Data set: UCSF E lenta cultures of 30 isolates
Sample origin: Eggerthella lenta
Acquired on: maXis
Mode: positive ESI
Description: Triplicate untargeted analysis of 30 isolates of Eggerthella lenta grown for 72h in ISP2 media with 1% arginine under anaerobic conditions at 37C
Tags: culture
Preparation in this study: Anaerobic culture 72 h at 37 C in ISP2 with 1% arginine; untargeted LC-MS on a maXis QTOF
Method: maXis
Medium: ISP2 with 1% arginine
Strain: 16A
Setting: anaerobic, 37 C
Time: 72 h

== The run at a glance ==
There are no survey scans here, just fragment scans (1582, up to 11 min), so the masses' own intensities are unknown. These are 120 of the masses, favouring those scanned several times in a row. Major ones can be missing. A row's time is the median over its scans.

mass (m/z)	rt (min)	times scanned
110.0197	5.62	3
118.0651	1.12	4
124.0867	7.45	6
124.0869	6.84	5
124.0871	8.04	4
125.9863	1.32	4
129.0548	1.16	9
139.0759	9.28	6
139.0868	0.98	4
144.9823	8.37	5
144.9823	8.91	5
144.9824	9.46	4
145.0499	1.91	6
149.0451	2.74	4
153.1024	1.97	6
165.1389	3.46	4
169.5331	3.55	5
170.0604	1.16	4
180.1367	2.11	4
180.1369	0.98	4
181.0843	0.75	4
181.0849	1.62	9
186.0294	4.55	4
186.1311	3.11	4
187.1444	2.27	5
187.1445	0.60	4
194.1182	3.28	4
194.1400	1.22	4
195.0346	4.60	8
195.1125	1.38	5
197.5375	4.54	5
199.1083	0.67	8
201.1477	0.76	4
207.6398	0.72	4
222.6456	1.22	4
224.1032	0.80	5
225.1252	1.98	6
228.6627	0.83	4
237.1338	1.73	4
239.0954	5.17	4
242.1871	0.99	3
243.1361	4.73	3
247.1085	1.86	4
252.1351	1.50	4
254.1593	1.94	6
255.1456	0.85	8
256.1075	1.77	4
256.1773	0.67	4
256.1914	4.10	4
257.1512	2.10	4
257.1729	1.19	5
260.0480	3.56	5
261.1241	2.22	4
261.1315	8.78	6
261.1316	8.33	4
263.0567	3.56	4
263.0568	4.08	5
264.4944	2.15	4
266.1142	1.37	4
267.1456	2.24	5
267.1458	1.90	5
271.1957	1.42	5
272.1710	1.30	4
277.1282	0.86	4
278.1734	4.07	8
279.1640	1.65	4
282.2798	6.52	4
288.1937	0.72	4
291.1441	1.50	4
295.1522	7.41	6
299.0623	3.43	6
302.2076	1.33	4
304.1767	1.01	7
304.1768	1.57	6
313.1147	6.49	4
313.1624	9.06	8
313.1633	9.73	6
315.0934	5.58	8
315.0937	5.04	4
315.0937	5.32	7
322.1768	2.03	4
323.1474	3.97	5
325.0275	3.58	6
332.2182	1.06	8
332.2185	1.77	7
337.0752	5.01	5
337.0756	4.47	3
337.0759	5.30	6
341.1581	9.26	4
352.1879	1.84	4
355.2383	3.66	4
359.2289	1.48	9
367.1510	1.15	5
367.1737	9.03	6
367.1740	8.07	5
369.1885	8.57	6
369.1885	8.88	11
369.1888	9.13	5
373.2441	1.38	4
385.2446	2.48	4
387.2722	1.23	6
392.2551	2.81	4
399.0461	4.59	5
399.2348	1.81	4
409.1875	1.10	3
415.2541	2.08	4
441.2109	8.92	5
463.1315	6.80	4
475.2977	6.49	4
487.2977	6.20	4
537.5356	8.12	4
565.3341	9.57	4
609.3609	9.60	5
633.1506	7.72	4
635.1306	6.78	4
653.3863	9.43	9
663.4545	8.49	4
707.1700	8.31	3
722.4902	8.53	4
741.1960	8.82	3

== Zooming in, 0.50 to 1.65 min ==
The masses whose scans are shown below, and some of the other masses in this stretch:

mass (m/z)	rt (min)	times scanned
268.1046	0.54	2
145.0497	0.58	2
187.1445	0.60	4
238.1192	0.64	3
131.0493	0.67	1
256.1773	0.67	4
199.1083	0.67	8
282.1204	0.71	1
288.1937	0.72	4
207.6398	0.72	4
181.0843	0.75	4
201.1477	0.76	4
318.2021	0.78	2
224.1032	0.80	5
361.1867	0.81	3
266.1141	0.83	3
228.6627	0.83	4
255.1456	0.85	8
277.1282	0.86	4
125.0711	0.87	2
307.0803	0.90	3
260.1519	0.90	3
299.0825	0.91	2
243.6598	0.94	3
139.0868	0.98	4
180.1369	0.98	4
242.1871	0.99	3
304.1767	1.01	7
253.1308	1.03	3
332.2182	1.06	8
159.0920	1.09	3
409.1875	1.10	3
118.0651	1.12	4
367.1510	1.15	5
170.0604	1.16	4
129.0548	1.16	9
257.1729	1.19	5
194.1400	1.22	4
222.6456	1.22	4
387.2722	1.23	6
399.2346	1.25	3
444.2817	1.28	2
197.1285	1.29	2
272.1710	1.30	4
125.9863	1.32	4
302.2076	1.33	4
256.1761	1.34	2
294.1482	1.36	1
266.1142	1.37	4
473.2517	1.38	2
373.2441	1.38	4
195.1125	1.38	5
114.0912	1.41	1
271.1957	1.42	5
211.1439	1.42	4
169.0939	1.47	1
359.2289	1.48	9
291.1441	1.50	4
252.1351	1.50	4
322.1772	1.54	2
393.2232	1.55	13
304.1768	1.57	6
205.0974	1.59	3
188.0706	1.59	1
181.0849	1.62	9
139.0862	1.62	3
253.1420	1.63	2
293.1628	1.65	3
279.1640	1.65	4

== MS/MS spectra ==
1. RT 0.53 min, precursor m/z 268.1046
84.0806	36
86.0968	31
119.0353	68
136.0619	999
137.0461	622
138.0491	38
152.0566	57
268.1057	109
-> [M+H]+ of C10H13N5O4, probably Adenosine, Nc1ncnc2c1ncn2C1OC(CO)C(O)C1O. Confidence 0.79. Likely class: Purine nucleosides.
Ranked candidates for C10H13N5O4 [M+H]+:
0.79 Adenosine, Nc1ncnc2c1ncn2C1OC(CO)C(O)C1O
0.21 none of these
Annotated peaks:
119.0353 = C5H3N4+
136.0619 = C5H6N5+ protonated adenine
137.0461 = C5H5N4O+
152.0566 = C5H6N5O+
268.1057 = C10H14N5O4+ (precursor)

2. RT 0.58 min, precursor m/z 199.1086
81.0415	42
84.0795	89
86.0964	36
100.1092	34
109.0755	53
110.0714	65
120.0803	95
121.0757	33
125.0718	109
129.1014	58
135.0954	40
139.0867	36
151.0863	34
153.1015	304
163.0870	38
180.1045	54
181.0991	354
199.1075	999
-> Ion formula C9H15N2O3+; adduct and structure open.

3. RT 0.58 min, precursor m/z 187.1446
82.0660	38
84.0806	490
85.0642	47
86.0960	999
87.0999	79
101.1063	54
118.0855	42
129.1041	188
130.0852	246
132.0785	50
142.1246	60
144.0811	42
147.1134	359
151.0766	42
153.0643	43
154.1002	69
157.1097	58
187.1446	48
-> Ion C9H19N2O2+, likely [M+H]+ of C9H18N2O2; structure open. Confidence 0.78.
Annotated peaks:
84.0806 = C5H10N+
85.0642 = C5H9O+
86.0960 = C5H12N+
118.0855 = C5H12NO2+ (C4H7N lost)
147.1134 = C6H15N2O2+ (C3H4 lost)
187.1446 = C9H19N2O2+ (precursor)

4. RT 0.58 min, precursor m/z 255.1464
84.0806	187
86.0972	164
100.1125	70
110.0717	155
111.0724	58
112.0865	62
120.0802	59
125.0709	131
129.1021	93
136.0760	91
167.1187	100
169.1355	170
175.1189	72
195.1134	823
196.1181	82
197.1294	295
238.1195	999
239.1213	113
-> Ion formula probably C11H19N4O3+. Confidence 0.58.
Annotated peaks:
84.0806 = C5H10N+
86.0972 = C5H12N+
100.1125 = C6H14N+
110.0717 = C5H8N3+
112.0865 = C5H10N3+
120.0802 = C8H10N+
125.0709 = C6H9N2O+
129.1021 = C6H13N2O+
136.0760 = C8H10NO+
167.1187 = C9H15N2O+ (C2H4N2O2 lost)
175.1189 = C6H15N4O2+ (C5H4O lost)
195.1134 = C10H15N2O2+ (CH4N2O lost)
197.1294 = C10H17N2O2+ (CH2N2O lost)
238.1195 = C11H16N3O3+ (NH3 lost)

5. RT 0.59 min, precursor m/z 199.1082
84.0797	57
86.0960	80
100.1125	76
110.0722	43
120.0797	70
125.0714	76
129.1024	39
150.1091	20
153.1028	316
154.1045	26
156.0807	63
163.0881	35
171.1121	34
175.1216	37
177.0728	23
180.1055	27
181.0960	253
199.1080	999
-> Ion C9H15N2O3+, likely [M+H]+ of C9H14N2O3; structure open. A better scan would help confirm this. Confidence 0.74.
Annotated peaks:
86.0960 = C5H12N+
100.1125 = C6H14N+ (C3HNO3 lost)
125.0714 = C6H9N2O+ (C3H6O2 lost)
129.1024 = C6H13N2O+ (C3H2O2 lost)
153.1028 = C8H13N2O+ (CH2O2 lost)
171.1121 = C8H15N2O2+ (CO lost)
199.1080 = C9H15N2O3+ (precursor)

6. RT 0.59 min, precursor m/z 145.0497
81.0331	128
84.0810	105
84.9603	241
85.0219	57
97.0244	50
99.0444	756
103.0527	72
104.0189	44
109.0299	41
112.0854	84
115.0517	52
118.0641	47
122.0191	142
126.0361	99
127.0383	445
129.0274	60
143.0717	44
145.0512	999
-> Mass differences fit H2O to 127.0383, CH2O2 to 99.0444, CH2O2 + H2O to 81.0331. Formula: undetermined. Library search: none.

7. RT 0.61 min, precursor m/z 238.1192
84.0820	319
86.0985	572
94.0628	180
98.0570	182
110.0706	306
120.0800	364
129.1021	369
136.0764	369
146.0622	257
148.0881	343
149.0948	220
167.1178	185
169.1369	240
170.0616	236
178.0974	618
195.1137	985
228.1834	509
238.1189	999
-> Mass differences fit HNCO to 195.1137, C2H4O2 to 178.0974. By mass alone: 136.0764 C8H10NO+. Commonly read as 136.0764 (tyrosine immonium), though other structures fit. Formula: undetermined. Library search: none.

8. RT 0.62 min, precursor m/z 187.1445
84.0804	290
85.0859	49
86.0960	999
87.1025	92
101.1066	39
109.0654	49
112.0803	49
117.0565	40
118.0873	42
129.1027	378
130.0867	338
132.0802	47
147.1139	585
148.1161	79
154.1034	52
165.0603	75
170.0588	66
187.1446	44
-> Ion C9H19N2O2+, likely [M+H]+ of C9H18N2O2; structure open. Confidence 0.77.
Annotated peaks:
84.0804 = C5H10N+
86.0960 = C5H12N+
109.0654 = C7H9O+
118.0873 = C5H12NO2+ (C4H7N lost)
129.1027 = C6H13N2O+ (C3H6O lost)
130.0867 = C6H12NO2+ (C3H7N lost)
147.1139 = C6H15N2O2+ (C3H4 lost)
187.1446 = C9H19N2O2+ (precursor)

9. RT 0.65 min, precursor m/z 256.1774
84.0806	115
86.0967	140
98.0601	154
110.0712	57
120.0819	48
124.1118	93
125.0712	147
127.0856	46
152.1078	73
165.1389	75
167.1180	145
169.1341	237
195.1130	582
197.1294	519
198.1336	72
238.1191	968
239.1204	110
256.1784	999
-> Ion C11H22N5O2+, likely [M+H]+ of C11H21N5O2; structure open. Confidence 0.74.
Ranked candidates for C11H21N5O2 [M+H]+:
0.17 CC(C)C1NC(=O)C(CCCNC(=N)N)NC1=O (in silico)
0.83 none of these
Annotated peaks:
84.0806 = C5H10N+
86.0967 = C5H12N+
98.0601 = C5H8NO+
110.0712 = C5H8N3+
120.0819 = C8H10N+
124.1118 = C8H14N+
125.0712 = C6H9N2O+
152.1078 = C9H14NO+
165.1389 = C10H17N2+ (CH5N3O2 lost)
167.1180 = C9H15N2O+ (C2H7N3O lost)
169.1341 = C9H17N2O+ (C2H5N3O lost)
195.1130 = C10H15N2O2+ (CH7N3 lost)
197.1294 = C10H17N2O2+ (CH5N3 lost)
256.1784 = C11H22N5O2+ (precursor)

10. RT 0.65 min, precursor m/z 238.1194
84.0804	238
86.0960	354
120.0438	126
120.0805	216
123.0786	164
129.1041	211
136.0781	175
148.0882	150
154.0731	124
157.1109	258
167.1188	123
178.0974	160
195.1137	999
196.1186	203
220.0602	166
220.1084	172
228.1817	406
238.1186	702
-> Mass differences fit H2O to 220.1084, HNCO to 195.1137, C2H4O2 to 178.0974. By mass alone: 167.1188 C9H15N2O+, 120.0805 C8H10N+, 86.0960 C5H12N+, 84.0804 C5H10N+. Commonly read as 120.0805 (phenylalanine immonium), 86.0960 (leucine or isoleucine immonium), 84.0804 (lysine or pipecolate immonium), though other structures fit. Formula: undetermined. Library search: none.

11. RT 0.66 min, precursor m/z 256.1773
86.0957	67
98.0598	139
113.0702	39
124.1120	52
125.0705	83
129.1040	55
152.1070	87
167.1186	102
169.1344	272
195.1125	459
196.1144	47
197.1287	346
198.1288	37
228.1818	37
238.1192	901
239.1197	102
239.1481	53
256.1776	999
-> Ion C11H22N5O2+, likely [M+H]+ of C11H21N5O2; structure open. Confidence 0.74.
Ranked candidates for C11H21N5O2 [M+H]+:
0.17 CC(C)C1NC(=O)C(CCCNC(=N)N)NC1=O (in silico)
0.83 none of these
Annotated peaks:
86.0957 = C5H12N+
98.0598 = C5H8NO+
124.1120 = C8H14N+
125.0705 = C6H9N2O+
152.1070 = C9H14NO+
167.1186 = C9H15N2O+ (C2H7N3O lost)
169.1344 = C9H17N2O+ (C2H5N3O lost)
195.1125 = C10H15N2O2+ (CH7N3 lost)
197.1287 = C10H17N2O2+ (CH5N3 lost)
228.1818 = C10H22N5O+ (CO lost)
256.1776 = C11H22N5O2+ (precursor)

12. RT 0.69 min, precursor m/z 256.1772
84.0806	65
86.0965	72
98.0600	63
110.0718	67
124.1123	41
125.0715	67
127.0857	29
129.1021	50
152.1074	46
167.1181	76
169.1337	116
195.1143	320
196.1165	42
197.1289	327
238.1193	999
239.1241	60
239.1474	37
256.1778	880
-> Ion C11H22N5O2+, likely [M+H]+ of C11H21N5O2; structure open.

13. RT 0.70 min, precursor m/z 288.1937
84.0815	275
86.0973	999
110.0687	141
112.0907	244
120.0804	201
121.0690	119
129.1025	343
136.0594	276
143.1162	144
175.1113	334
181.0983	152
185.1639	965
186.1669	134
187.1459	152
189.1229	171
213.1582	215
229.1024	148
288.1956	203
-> Ion formula probably C13H26N3O4+. A better scan would help confirm this.

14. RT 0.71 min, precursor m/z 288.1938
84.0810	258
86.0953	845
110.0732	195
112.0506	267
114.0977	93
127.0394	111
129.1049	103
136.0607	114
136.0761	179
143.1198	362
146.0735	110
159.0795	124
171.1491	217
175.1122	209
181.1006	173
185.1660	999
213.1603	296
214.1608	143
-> Ion formula probably C13H26N3O4+. Confidence 0.73.
Annotated peaks:
84.0810 = C5H10N+
112.0506 = C4H6N3O+
127.0394 = C6H7O3+
136.0607 = C4H10NO4+
136.0761 = C8H10NO+
146.0735 = C10H10O+•
171.1491 = C9H19N2O+
175.1122 = C12H15O+
185.1660 = C10H21N2O+
213.1603 = C11H21N2O2+ (C2H5NO2 lost)

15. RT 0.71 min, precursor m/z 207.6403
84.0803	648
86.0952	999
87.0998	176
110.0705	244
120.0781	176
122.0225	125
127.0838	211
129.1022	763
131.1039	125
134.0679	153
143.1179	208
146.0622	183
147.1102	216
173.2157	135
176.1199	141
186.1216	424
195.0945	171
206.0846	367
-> Formula: undetermined. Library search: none.

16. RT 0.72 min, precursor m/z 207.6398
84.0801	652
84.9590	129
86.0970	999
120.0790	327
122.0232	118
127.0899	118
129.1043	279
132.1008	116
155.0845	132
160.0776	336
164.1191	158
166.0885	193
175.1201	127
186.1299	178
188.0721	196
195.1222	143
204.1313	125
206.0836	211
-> Formula: undetermined. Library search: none.

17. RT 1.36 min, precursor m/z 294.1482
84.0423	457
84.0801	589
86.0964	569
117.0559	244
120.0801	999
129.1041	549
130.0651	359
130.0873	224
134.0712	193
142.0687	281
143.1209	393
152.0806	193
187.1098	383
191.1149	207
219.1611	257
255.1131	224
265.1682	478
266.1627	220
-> By mass alone: 134.0712 C7H8N3+, 130.0873 C6H12NO2+, 130.0651 C9H8N+, 86.0964 C5H12N+, 84.0801 C5H10N+. Commonly read as 130.0651 (indole methylene), 86.0964 (leucine or isoleucine immonium), 84.0801 (lysine or pipecolate immonium), though other structures fit. Formula: undetermined. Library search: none.

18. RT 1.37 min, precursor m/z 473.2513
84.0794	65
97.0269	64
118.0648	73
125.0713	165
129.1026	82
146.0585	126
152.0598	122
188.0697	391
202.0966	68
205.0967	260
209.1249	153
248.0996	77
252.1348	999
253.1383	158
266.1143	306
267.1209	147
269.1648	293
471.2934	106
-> Ion formula probably C23H33N6O5+. Confidence 0.58.
Annotated peaks:
118.0648 = C8H8N+
125.0713 = C6H9N2O+
129.1026 = C6H13N2O+
188.0697 = C9H8N4O+•
205.0967 = C11H13N2O2+
209.1249 = C6H17N4O4+
248.0996 = C7H14N5O5+
252.1348 = C12H18N3O3+
266.1143 = C12H16N3O4+
267.1209 = C10H15N6O3+
269.1648 = C17H21N2O+

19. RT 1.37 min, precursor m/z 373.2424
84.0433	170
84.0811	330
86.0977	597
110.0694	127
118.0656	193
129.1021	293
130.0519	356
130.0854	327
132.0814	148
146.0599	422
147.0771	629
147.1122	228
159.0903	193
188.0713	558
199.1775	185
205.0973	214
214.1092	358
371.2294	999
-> Ion C17H33N4O5+, likely [M+H]+ of C17H32N4O5; structure open. Confidence 0.77.
Annotated peaks:
84.0811 = C5H10N+
118.0656 = C8H8N+
129.1021 = C6H13N2O+
130.0519 = C8H6N2+•
132.0814 = C9H10N+
146.0599 = C9H8NO+
147.0771 = C5H11N2O3+
147.1122 = C6H15N2O2+
188.0713 = C11H10NO2+
205.0973 = C11H13N2O2+

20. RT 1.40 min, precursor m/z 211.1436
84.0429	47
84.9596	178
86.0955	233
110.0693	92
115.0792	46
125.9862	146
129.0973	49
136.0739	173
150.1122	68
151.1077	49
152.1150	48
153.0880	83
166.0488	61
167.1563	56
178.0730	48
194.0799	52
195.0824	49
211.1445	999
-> Ion formula C11H19N2O2+; adduct and structure open. A better scan would help confirm this.

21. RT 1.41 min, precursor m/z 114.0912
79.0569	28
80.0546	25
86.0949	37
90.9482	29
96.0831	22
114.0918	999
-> Ion formula C6H12NO+; adduct and structure open.

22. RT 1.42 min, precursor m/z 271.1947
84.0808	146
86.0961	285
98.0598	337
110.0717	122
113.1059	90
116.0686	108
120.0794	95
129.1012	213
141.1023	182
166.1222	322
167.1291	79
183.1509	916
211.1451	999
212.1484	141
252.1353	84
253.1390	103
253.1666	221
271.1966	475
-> By mass alone: 167.1291 C8H15N4+, 86.0961 C5H12N+, 84.0808 C5H10N+. Commonly read as 86.0961 (leucine or isoleucine immonium), though other structures fit. Formula: undetermined. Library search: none.

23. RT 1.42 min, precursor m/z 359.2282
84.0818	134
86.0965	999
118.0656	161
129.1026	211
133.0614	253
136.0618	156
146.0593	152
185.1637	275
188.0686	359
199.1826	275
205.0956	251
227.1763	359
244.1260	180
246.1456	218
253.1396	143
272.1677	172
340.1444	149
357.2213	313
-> Ion C16H31N4O5+, likely [M+H]+ of C16H30N4O5; structure open. A better scan would help confirm this. Confidence 0.88.
Ranked candidates for C16H30N4O5 [M+H]+:
0.04 Ile-Leu-Asn, CCC(C)C(N)C(=O)NC(CC(C)C)C(=O)NC(CC(N)=O)C(=O)O
0.03 Leu-Ile-Asn, CCC(C)C(NC(=O)C(N)CC(C)C)C(=O)NC(CC(N)=O)C(=O)O
0.03 Leu-Leu-Asn, CC(C)CC(N)C(=O)NC(CC(C)C)C(=O)NC(CC(N)=O)C(=O)O
0.90 none of these
Annotated peaks:
84.0818 = C5H10N+
86.0965 = C5H12N+
118.0656 = C8H8N+
129.1026 = C6H13N2O+
133.0614 = C4H9N2O3+
227.1763 = C12H23N2O2+
246.1456 = C10H20N3O4+

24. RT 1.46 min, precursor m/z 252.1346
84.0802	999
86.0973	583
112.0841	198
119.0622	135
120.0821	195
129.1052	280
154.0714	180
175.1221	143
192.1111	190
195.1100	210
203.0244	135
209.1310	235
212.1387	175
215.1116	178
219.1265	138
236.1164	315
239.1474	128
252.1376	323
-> By mass alone: 86.0973 C5H12N+, 84.0802 C5H10N+. Commonly read as 86.0973 (leucine or isoleucine immonium), 84.0802 (lysine or pipecolate immonium), though other structures fit. Ranked ion formulas (unconfirmed): C12H18N3O3+, score 0.08. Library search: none.

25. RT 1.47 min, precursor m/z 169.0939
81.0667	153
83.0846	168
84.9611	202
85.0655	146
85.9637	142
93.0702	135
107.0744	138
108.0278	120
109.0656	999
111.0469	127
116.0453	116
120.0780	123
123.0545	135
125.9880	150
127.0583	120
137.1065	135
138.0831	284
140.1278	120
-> By mass alone: 93.0702 C7H9+, 85.0655 C5H9O+. Formula: undetermined. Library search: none.

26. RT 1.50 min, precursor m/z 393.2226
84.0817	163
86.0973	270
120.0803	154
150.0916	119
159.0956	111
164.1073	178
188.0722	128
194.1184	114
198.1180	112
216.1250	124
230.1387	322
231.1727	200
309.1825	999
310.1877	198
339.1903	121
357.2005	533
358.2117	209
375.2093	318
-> Ion formula probably C17H33N2O8+. A better scan would help confirm this. Confidence 0.80.
Annotated peaks:
84.0817 = C5H10N+
86.0973 = C5H12N+
120.0803 = C8H10N+
150.0916 = C9H12NO+
164.1073 = C10H14NO+
194.1184 = C11H16NO2+
216.1250 = C13H16N2O+•
230.1387 = C11H20NO4+
309.1825 = C16H25N2O4+
339.1903 = C17H27N2O5+ (3 H2O lost)
357.2005 = C17H29N2O6+ (2 H2O lost)
358.2117 = C17H30N2O6+•

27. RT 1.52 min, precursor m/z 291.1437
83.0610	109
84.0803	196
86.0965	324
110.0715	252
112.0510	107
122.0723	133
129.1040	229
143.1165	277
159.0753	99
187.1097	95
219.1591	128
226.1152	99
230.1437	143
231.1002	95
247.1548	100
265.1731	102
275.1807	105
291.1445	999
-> Mass differences fit CO2 to 247.1548. By mass alone: 86.0965 C5H12N+, 84.0803 C5H10N+, 83.0610 C4H7N2+. Commonly read as 86.0965 (leucine or isoleucine immonium), 84.0803 (lysine or pipecolate immonium), though other structures fit. Formula: undetermined. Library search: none.

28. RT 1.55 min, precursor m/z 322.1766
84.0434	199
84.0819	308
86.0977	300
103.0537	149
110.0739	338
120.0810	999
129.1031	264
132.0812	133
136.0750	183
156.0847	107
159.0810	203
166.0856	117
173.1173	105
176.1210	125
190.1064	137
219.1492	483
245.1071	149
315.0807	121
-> Ion C16H24N3O4+, likely [M+H]+ of C16H23N3O4; structure open. Confidence 0.84.
Annotated peaks:
84.0819 = C5H10N+
103.0537 = C8H7+
120.0810 = C8H10N+
129.1031 = C6H13N2O+
132.0812 = C9H10N+
136.0750 = C8H10NO+
159.0810 = C11H11O+
166.0856 = C9H12NO2+
173.1173 = C9H17O3+
176.1210 = C12H16O+•
219.1492 = C13H19N2O+

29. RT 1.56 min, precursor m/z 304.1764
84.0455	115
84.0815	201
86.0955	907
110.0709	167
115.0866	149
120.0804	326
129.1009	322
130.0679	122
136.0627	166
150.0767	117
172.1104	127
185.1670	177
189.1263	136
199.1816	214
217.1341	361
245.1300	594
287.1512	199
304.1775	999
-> Ion formula probably C15H22N5O2+. A better scan would help confirm this. Confidence 0.85.
Annotated peaks:
84.0455 = C4H6NO+
84.0815 = C5H10N+
110.0709 = C5H8N3+
115.0866 = C5H11N2O+
120.0804 = C8H10N+
136.0627 = C5H6N5+
189.1263 = C11H15N3+•
217.1341 = C13H17N2O+ (C2H5N3O lost)
245.1300 = C14H17N2O2+ (CH5N3 lost)
287.1512 = C15H19N4O2+ (NH3 lost)
304.1775 = C15H22N5O2+ (precursor)

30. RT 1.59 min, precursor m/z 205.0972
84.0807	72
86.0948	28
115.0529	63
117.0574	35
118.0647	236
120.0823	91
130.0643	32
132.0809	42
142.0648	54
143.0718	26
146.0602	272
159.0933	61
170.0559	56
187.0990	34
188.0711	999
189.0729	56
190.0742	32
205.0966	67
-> Tentative: Tryptophan (C11H12N2O2, [M+H]+), NC(Cc1c[nH]c2ccccc12)C(=O)O, or a close isomer. The isomer O=C(O)CNCc1c[nH]c2ccccc12 fits about as well. Class: Indoles and derivatives.
Annotated peaks:
118.0647 = C8H8N+ (C3H5NO2 lost)
132.0809 = C9H10N+ (C2H3NO2 lost)
142.0648 = C10H8N+ (CH5NO2 lost)
146.0602 = C9H8NO+ (C2H5NO lost)
188.0711 = C11H10NO2+ (NH3 lost)
205.0966 = C11H13N2O2+ (precursor)

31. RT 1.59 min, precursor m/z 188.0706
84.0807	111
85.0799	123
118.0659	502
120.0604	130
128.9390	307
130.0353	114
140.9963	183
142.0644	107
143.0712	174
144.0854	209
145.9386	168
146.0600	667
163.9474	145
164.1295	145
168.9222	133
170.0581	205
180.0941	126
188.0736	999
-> Comes out with scan 30, and the two masses fit one molecule, C11H12N2O2, as [M+H]+ there and [M+H-NH3]+ here. Without that clue: Mass differences fit C2H2O to 146.0600, CH2O2 to 142.0644. By mass alone: 143.0712 C7H11O3+, 118.0659 C8H8N+. Formula: undetermined. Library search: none.

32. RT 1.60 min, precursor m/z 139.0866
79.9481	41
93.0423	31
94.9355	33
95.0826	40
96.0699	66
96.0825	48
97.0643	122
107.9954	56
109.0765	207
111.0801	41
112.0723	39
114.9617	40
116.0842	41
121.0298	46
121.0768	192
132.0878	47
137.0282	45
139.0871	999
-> Ion C7H11N2O+, likely [M+H]+ of C7H10N2O; structure open.

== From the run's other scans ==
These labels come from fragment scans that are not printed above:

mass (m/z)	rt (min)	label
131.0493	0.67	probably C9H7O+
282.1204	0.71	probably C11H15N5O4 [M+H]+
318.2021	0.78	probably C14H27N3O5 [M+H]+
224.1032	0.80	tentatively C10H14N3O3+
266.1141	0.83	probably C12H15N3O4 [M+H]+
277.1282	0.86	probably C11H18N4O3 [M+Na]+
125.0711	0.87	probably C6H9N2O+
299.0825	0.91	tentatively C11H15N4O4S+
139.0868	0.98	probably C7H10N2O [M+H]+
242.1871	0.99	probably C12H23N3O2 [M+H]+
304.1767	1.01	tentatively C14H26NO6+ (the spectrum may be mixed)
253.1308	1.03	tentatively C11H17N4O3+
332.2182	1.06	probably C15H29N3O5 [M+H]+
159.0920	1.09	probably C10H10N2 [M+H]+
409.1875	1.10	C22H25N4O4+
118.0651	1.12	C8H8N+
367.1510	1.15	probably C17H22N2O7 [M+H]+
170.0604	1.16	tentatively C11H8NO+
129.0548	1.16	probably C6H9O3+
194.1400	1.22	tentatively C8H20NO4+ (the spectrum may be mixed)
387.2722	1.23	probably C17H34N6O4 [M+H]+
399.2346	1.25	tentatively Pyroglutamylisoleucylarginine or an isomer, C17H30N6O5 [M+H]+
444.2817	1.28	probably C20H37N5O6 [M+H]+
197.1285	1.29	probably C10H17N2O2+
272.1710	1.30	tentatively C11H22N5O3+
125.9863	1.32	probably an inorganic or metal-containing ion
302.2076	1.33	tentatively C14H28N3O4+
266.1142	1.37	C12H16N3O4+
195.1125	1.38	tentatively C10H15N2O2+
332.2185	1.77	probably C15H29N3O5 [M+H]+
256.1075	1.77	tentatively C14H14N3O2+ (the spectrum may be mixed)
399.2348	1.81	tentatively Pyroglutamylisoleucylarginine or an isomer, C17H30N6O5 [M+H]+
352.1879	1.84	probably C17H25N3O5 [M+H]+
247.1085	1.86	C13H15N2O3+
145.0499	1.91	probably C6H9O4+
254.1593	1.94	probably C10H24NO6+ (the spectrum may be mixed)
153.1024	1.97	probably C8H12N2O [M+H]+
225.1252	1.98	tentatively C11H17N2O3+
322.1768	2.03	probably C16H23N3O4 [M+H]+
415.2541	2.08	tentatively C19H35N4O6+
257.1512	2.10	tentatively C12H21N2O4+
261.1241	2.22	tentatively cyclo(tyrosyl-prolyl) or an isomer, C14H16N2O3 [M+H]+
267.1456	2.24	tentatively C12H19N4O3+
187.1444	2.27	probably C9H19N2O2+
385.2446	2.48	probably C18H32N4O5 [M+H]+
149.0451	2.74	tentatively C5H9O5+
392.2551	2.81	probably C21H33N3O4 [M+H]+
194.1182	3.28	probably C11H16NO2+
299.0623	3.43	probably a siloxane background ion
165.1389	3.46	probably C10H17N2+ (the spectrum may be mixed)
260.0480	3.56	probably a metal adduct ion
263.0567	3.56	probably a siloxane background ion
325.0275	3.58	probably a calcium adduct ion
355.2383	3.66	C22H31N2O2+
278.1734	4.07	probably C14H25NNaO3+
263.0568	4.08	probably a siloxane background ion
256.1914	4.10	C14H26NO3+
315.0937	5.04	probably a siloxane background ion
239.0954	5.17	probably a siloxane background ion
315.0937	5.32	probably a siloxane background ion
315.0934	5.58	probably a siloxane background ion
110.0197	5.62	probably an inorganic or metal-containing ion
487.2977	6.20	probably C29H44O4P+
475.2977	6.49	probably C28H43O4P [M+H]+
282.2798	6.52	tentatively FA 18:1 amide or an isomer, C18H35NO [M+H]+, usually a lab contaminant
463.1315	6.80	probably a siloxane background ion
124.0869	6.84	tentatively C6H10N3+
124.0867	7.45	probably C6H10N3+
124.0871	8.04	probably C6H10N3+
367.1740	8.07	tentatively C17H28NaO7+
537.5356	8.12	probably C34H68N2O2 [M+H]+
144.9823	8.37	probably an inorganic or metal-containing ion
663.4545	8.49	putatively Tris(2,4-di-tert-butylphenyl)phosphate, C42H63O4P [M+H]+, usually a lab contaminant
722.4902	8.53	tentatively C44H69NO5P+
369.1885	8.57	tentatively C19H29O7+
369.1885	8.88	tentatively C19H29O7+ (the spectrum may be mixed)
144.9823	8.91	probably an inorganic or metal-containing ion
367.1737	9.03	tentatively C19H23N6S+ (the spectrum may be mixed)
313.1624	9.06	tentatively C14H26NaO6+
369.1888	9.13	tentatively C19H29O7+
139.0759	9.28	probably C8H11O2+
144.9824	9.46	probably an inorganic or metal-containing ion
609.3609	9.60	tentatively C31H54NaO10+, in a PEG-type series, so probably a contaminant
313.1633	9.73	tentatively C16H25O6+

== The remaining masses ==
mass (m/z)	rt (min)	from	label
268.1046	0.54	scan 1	likely Adenosine, C10H13N5O4 [M+H]+
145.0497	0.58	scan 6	unassigned
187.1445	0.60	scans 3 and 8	probably C9H18N2O2 [M+H]+
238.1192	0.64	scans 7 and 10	unassigned
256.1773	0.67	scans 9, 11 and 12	probably C11H21N5O2 [M+H]+
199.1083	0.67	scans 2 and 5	probably C9H14N2O3 [M+H]+
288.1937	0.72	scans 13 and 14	tentatively C13H26N3O4+
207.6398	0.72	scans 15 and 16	unassigned
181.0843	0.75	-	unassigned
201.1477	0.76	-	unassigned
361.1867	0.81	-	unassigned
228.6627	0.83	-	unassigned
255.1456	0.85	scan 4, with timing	probably [M+H]+ of the molecule that gives 277.1282 (C11H18N4O3)
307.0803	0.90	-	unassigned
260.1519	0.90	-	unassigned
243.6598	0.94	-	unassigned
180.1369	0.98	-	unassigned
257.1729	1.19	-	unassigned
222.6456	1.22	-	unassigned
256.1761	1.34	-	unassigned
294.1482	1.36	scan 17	unassigned
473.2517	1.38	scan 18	tentatively C23H33N6O5+
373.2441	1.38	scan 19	probably C17H32N4O5 [M+H]+
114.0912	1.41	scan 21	probably C6H12NO+
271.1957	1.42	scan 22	unassigned
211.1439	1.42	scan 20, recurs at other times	probably C11H19N2O2+ (perhaps background, or a peak's tail)
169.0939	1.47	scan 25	unassigned
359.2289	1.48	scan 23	probably C16H30N4O5 [M+H]+
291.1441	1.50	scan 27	unassigned
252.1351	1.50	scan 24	unassigned
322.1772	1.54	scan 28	probably C16H23N3O4 [M+H]+
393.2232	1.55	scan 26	tentatively C17H33N2O8+
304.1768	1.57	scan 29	tentatively C15H22N5O2+
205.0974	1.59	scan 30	tentatively Tryptophan or an isomer, C11H12N2O2 [M+H]+
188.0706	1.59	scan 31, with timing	probably [M+H-NH3]+ of the molecule that gives 205.0974 (tentatively Tryptophan or an isomer)
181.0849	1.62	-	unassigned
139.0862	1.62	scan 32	probably C7H10N2O [M+H]+
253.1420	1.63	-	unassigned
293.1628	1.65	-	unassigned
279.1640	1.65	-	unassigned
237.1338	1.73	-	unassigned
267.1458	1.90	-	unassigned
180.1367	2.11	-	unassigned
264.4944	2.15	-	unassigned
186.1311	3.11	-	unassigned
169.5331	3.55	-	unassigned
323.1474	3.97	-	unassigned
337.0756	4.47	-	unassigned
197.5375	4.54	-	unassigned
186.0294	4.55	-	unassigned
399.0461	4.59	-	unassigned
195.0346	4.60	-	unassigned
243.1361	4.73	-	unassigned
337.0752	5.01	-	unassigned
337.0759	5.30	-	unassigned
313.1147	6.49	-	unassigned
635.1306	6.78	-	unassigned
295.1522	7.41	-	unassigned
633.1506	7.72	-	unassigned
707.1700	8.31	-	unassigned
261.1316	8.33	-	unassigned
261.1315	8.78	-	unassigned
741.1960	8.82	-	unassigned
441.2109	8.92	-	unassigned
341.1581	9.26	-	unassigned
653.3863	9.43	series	likely a PEG-type polymer or detergent, one of a series with steps of C2H4O
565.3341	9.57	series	likely a PEG-type polymer or detergent, one of a series with steps of C2H4O

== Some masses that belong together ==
- At 0.86 min, 2 masses probably come from one molecule, C11H18N4O3: 277.1282 [M+Na]+ and 255.1456 [M+H]+.
- At 1.59 min, 2 masses probably come from one molecule, tentatively Tryptophan or an isomer (C11H12N2O2): 205.0974 [M+H]+ and 188.0706 [M+H-NH3]+.